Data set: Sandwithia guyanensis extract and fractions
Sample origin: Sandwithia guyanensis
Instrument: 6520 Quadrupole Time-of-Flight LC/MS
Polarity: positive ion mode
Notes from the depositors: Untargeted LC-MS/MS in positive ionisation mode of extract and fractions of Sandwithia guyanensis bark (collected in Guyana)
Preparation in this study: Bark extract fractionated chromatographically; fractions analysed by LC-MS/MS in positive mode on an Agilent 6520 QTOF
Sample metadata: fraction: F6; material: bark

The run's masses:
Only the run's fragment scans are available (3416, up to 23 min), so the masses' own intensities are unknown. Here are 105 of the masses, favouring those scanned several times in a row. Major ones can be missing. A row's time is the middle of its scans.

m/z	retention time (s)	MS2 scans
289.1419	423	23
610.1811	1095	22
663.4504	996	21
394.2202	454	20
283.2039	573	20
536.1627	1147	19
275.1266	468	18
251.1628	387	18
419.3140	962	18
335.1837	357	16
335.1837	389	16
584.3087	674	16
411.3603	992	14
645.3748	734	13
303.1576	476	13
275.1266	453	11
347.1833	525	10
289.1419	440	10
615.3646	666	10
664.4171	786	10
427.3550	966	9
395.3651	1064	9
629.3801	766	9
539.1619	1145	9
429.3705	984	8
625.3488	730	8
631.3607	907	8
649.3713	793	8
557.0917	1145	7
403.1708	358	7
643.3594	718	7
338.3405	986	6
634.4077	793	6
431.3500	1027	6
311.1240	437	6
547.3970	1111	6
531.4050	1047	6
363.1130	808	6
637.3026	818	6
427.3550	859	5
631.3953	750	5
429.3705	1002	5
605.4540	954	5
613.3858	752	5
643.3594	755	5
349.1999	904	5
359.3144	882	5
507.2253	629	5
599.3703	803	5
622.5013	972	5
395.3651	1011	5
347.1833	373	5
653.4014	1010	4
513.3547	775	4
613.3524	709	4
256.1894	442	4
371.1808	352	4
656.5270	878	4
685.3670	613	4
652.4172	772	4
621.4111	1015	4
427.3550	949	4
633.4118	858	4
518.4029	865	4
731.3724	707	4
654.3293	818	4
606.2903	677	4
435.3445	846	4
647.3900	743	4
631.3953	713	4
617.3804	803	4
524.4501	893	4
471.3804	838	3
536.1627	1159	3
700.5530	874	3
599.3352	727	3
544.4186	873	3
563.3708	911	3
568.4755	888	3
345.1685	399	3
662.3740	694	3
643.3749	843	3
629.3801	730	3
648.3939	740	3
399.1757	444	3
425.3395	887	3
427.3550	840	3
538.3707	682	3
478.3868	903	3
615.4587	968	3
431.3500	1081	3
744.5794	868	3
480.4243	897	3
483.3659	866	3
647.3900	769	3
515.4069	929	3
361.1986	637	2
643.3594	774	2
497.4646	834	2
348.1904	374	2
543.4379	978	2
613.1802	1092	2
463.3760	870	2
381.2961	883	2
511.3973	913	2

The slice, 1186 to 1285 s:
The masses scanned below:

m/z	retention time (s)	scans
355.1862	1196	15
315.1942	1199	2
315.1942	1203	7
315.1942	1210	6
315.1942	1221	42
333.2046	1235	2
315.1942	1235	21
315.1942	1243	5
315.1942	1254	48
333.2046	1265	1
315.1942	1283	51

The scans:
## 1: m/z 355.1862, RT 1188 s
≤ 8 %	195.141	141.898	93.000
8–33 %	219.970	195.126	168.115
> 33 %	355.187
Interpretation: Best ion formula, uncertain: C20H28NaO4+. This scan alone may not settle the call.

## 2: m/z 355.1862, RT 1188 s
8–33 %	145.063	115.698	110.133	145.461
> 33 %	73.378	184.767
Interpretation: Best ion formula, uncertain: C20H28NaO4+. This scan alone may not settle the call. Some main peaks are unassigned, so the spectrum may be mixed.

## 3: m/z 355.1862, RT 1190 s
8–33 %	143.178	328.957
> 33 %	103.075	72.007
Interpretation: Best ion formula, uncertain: C20H28NaO4+. This scan alone may not settle the call. (p = 0.88).
Fragment ions: m/z 103.075 C5H11O2+

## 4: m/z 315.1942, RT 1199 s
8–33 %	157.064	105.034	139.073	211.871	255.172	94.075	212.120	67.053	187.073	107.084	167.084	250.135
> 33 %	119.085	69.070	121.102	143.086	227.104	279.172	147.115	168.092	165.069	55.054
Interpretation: Composition C20H27O3+; not identified further.

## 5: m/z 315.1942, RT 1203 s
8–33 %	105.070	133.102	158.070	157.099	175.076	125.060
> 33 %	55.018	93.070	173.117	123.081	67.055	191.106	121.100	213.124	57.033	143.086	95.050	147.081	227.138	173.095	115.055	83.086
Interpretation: Composition C20H27O3+; not identified further. (p = 0.98).
Fragment ions: m/z 55.018 C3H3O+; m/z 57.033 C3H5O+; m/z 67.055 C5H7+; m/z 83.086 C6H11+; m/z 93.070 C7H9+; m/z 95.050 C6H7O+; m/z 105.070 C8H9+; m/z 115.055 C9H7+; m/z 123.081 C8H11O+; m/z 125.060 C7H9O2+; m/z 143.086 C11H11+; m/z 147.081 C10H11O+; m/z 173.117 C9H17O3+; m/z 175.076 C11H11O2+; m/z 191.106 C12H15O2+

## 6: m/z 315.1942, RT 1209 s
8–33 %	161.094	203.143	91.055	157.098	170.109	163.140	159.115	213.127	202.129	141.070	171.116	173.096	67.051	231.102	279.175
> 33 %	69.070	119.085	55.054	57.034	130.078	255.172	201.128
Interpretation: Composition C20H27O3+; not identified further. (p = 0.98).
Fragment ions: m/z 55.054 C4H7+; m/z 57.034 C3H5O+; m/z 69.070 C5H9+; m/z 91.055 C7H7+; m/z 119.085 C9H11+; m/z 130.078 C10H10+•; m/z 141.070 C11H9+; m/z 170.109 C13H14+•; m/z 173.096 C12H13O+; m/z 201.128 C14H17O+; m/z 203.143 C14H19O+; m/z 213.127 C15H17O+; m/z 231.102 C14H15O3+ (C6H12 lost); m/z 279.175 C20H23O+ (2 H2O lost)

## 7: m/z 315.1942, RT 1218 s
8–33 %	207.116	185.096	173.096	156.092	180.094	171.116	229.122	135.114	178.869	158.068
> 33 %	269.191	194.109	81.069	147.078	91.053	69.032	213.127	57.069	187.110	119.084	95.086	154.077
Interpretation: Composition C20H27O3+; not identified further. (p = 0.99).
Fragment ions: m/z 57.069 C4H9+; m/z 81.069 C6H9+; m/z 95.086 C7H11+; m/z 171.116 C13H15+; m/z 173.096 C12H13O+; m/z 180.094 C14H12+•; m/z 185.096 C13H13O+; m/z 194.109 C15H14+•; m/z 213.127 C15H17O+; m/z 229.122 C15H17O2+ (C5H10O lost); m/z 269.191 C19H25O+ (CH2O2 lost)

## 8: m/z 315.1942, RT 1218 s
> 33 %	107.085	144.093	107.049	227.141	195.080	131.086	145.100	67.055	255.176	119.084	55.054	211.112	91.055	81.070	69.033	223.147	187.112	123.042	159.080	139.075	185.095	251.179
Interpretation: Composition C20H27O3+; not identified further. (p = 0.98).
Fragment ions: m/z 55.054 C4H7+; m/z 67.055 C5H7+; m/z 81.070 C6H9+; m/z 91.055 C7H7+; m/z 107.049 C7H7O+; m/z 107.085 C8H11+; m/z 131.086 C10H11+; m/z 139.075 C8H11O2+; m/z 144.093 C11H12+•; m/z 159.080 C11H11O+; m/z 187.112 C13H15O+; m/z 211.112 C15H15O+; m/z 251.179 C19H23+ (CH2O2 + H2O lost)

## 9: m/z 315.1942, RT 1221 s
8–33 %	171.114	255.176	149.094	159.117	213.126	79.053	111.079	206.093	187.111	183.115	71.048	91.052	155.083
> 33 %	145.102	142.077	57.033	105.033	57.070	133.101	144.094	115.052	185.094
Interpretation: Composition C20H27O3+; not identified further. (p = 0.99).
Fragment ions: m/z 57.033 C3H5O+; m/z 57.070 C4H9+; m/z 105.033 C7H5O+; m/z 133.101 C10H13+; m/z 142.077 C11H10+•; m/z 144.094 C11H12+•; m/z 145.102 C11H13+; m/z 159.117 C12H15+; m/z 187.111 C13H15O+; m/z 206.093 C12H14O3+•

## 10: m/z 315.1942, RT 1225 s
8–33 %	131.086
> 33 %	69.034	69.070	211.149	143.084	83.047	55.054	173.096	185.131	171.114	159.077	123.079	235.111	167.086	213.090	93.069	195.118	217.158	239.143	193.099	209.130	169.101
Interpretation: Composition C20H27O3+; not identified further. (p = 0.99).
Fragment ions: m/z 55.054 C4H7+; m/z 69.034 C4H5O+; m/z 69.070 C5H9+; m/z 93.069 C7H9+; m/z 131.086 C10H11+; m/z 167.086 C13H11+; m/z 169.101 C13H13+; m/z 173.096 C12H13O+; m/z 195.118 C15H15+; m/z 211.149 C16H19+; m/z 213.090 C14H13O2+; m/z 217.158 C15H21O+ (C5H6O2 lost); m/z 235.111 C17H15O+; m/z 239.143 C17H19O+ (C3H8O2 lost)

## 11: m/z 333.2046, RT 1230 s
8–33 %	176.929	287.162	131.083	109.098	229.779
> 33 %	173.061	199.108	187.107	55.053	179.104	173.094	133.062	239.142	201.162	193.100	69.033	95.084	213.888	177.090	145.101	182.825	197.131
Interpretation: Composition C20H29O4+; not identified further. Some main peaks are unassigned, so the spectrum may be mixed.

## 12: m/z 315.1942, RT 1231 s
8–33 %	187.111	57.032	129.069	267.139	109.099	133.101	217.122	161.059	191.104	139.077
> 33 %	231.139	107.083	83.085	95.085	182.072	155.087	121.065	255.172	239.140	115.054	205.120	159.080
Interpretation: Composition C20H27O3+; not identified further. (p = 0.97).
Fragment ions: m/z 83.085 C6H11+; m/z 95.085 C7H11+; m/z 115.054 C9H7+; m/z 121.065 C8H9O+; m/z 129.069 C10H9+; m/z 133.101 C10H13+; m/z 159.080 C11H11O+; m/z 161.059 C10H9O2+; m/z 182.072 C13H10O+•; m/z 187.111 C13H15O+; m/z 217.122 C14H17O2+ (C6H10O lost); m/z 231.139 C15H19O2+ (C5H8O lost); m/z 267.139 C18H19O2+
Structure candidates for C20H26O3 [M+H]+, most likely first: 0.13 Jolkinolide A, CC1=C2C(=CC3C4(C)CCCC(C)(C)C4CCC34OC24)OC1=O; 0.08 COC1=CC2=CC(=O)C3C4CCC(=O)C4(C)CCC3C2(C)CC1; 0.79 other

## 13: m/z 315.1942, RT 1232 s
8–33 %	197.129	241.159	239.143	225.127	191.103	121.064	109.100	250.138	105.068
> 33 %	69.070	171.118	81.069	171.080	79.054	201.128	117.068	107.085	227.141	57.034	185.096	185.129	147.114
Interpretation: Composition C20H27O3+; not identified further. (p = 0.98).
Fragment ions: m/z 57.034 C3H5O+; m/z 69.070 C5H9+; m/z 79.054 C6H7+; m/z 81.069 C6H9+; m/z 107.085 C8H11+; m/z 109.100 C8H13+; m/z 121.064 C8H9O+; m/z 171.080 C12H11O+; m/z 185.096 C13H13O+; m/z 201.128 C14H17O+; m/z 225.127 C16H17O+ (C4H10O2 lost); m/z 239.143 C17H19O+ (C3H8O2 lost); m/z 241.159 C17H21O+ (C3H6O2 lost)
Structure candidates for C20H26O3 [M+H]+, most likely first: 0.10 Jolkinolide A, CC1=C2C(=CC3C4(C)CCCC(C)(C)C4CCC34OC24)OC1=O; 0.90 other

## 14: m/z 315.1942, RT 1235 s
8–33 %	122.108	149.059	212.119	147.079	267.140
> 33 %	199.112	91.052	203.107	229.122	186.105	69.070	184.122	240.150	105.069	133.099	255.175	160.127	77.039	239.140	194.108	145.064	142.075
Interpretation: Composition C20H27O3+; not identified further. (p = 0.98).
Fragment ions: m/z 69.070 C5H9+; m/z 77.039 C6H5+; m/z 105.069 C8H9+; m/z 145.064 C10H9O+; m/z 149.059 C9H9O2+; m/z 186.105 C13H14O+•; m/z 199.112 C14H15O+; m/z 203.107 C13H15O2+; m/z 212.119 C15H16O+•; m/z 229.122 C15H17O2+ (C5H10O lost); m/z 240.150 C17H20O+•; m/z 255.175 C18H23O+ (C2H4O2 lost)

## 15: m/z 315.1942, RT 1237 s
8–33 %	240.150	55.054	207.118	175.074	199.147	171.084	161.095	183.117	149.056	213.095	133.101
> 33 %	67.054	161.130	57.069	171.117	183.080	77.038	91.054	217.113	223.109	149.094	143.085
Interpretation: Composition C20H27O3+; not identified further. (p = 0.97).
Fragment ions: m/z 55.054 C4H7+; m/z 57.069 C4H9+; m/z 67.054 C5H7+; m/z 77.038 C6H5+; m/z 91.054 C7H7+; m/z 133.101 C10H13+; m/z 143.085 C11H11+; m/z 171.117 C13H15+; m/z 183.080 C13H11O+; m/z 183.117 C14H15+; m/z 199.147 C15H19+

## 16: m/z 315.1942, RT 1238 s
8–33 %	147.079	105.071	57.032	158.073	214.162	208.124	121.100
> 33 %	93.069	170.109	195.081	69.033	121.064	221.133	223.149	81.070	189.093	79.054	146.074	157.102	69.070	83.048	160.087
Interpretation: Composition C20H27O3+; not identified further. (p = 0.99).
Fragment ions: m/z 69.033 C4H5O+; m/z 69.070 C5H9+; m/z 79.054 C6H7+; m/z 81.070 C6H9+; m/z 93.069 C7H9+; m/z 105.071 C8H9+; m/z 121.064 C8H9O+; m/z 157.102 C12H13+; m/z 158.073 C11H10O+•; m/z 170.109 C13H14+•; m/z 208.124 C16H16+•; m/z 221.133 C17H17+; m/z 223.149 C17H19+ (C3H8O3 lost)

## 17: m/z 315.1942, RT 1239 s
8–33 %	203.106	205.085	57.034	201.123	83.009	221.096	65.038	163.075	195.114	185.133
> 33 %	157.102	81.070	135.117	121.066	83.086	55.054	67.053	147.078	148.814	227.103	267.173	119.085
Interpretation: Composition C20H27O3+; not identified further. (p = 0.99).
Fragment ions: m/z 55.054 C4H7+; m/z 57.034 C3H5O+; m/z 65.038 C5H5+; m/z 81.070 C6H9+; m/z 83.086 C6H11+; m/z 119.085 C9H11+; m/z 121.066 C8H9O+; m/z 135.117 C10H15+; m/z 157.102 C12H13+; m/z 163.075 C10H11O2+; m/z 185.133 C14H17+
Structure candidates for C20H26O3 [M+H]+, most likely first: 0.23 Estradiol acetate, CC(=O)Oc1ccc2c(c1)CCC1C2CCC2(C)C(O)CCC12; 0.05 Jolkinolide A, CC1=C2C(=CC3C4(C)CCCC(C)(C)C4CCC34OC24)OC1=O; 0.72 other

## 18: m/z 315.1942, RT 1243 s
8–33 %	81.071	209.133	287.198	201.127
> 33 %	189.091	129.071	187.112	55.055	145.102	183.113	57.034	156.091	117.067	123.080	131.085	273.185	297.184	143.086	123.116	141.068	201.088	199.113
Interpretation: Composition C20H27O3+; not identified further. (p = 0.99).
Fragment ions: m/z 55.055 C4H7+; m/z 57.034 C3H5O+; m/z 81.071 C6H9+; m/z 123.080 C8H11O+; m/z 123.116 C9H15+; m/z 129.071 C10H9+; m/z 131.085 C10H11+; m/z 143.086 C11H11+; m/z 145.102 C11H13+; m/z 187.112 C13H15O+; m/z 189.091 C12H13O2+; m/z 199.113 C14H15O+; m/z 201.127 C14H17O+; m/z 209.133 C16H17+; m/z 273.185 C18H25O2+ (C2H2O lost); m/z 297.184 C20H25O2+ (H2O lost)

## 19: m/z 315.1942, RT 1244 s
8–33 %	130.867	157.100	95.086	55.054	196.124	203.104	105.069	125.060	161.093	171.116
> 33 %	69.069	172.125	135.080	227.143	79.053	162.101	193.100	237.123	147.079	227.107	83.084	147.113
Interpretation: Composition C20H27O3+; not identified further. (p = 0.97).
Fragment ions: m/z 55.054 C4H7+; m/z 69.069 C5H9+; m/z 79.053 C6H7+; m/z 95.086 C7H11+; m/z 105.069 C8H9+; m/z 125.060 C7H9O2+; m/z 135.080 C9H11O+; m/z 171.116 C13H15+; m/z 172.125 C13H16+•; m/z 196.124 C15H16+•; m/z 227.107 C15H15O2+ (C5H12O lost); m/z 227.143 C16H19O+ (C4H8O2 lost)

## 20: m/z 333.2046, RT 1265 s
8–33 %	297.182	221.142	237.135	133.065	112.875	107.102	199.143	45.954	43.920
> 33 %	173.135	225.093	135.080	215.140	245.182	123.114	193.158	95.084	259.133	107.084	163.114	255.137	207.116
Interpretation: Best ion formula, uncertain: C20H29O4+. Some main peaks are unassigned, so the spectrum may be mixed.

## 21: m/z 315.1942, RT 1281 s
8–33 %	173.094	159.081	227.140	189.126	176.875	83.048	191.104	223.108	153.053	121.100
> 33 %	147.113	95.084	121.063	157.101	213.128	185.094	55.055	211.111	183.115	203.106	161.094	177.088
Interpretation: Composition C20H27O3+; not identified further.

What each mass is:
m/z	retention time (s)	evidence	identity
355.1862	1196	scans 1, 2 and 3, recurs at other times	tentatively C20H28NaO4+ (perhaps background, or a peak's tail)
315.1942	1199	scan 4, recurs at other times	probably C20H27O3+ (perhaps background, or a peak's tail)
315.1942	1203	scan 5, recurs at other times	C20H27O3+ (perhaps background, or a peak's tail)
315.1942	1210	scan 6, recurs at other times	C20H27O3+ (perhaps background, or a peak's tail)
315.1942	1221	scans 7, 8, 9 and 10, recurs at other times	C20H27O3+ (perhaps background, or a peak's tail)
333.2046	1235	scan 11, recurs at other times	probably C20H29O4+ (the spectrum may be mixed) (perhaps background, or a peak's tail)
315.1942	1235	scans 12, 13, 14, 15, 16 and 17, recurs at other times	C20H27O3+ (perhaps background, or a peak's tail)
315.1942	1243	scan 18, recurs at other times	C20H27O3+ (perhaps background, or a peak's tail)
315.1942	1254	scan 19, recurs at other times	C20H27O3+ (perhaps background, or a peak's tail)
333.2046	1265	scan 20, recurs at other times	tentatively C20H29O4+ (the spectrum may be mixed) (perhaps background, or a peak's tail)
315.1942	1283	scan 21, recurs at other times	probably C20H27O3+ (perhaps background, or a peak's tail)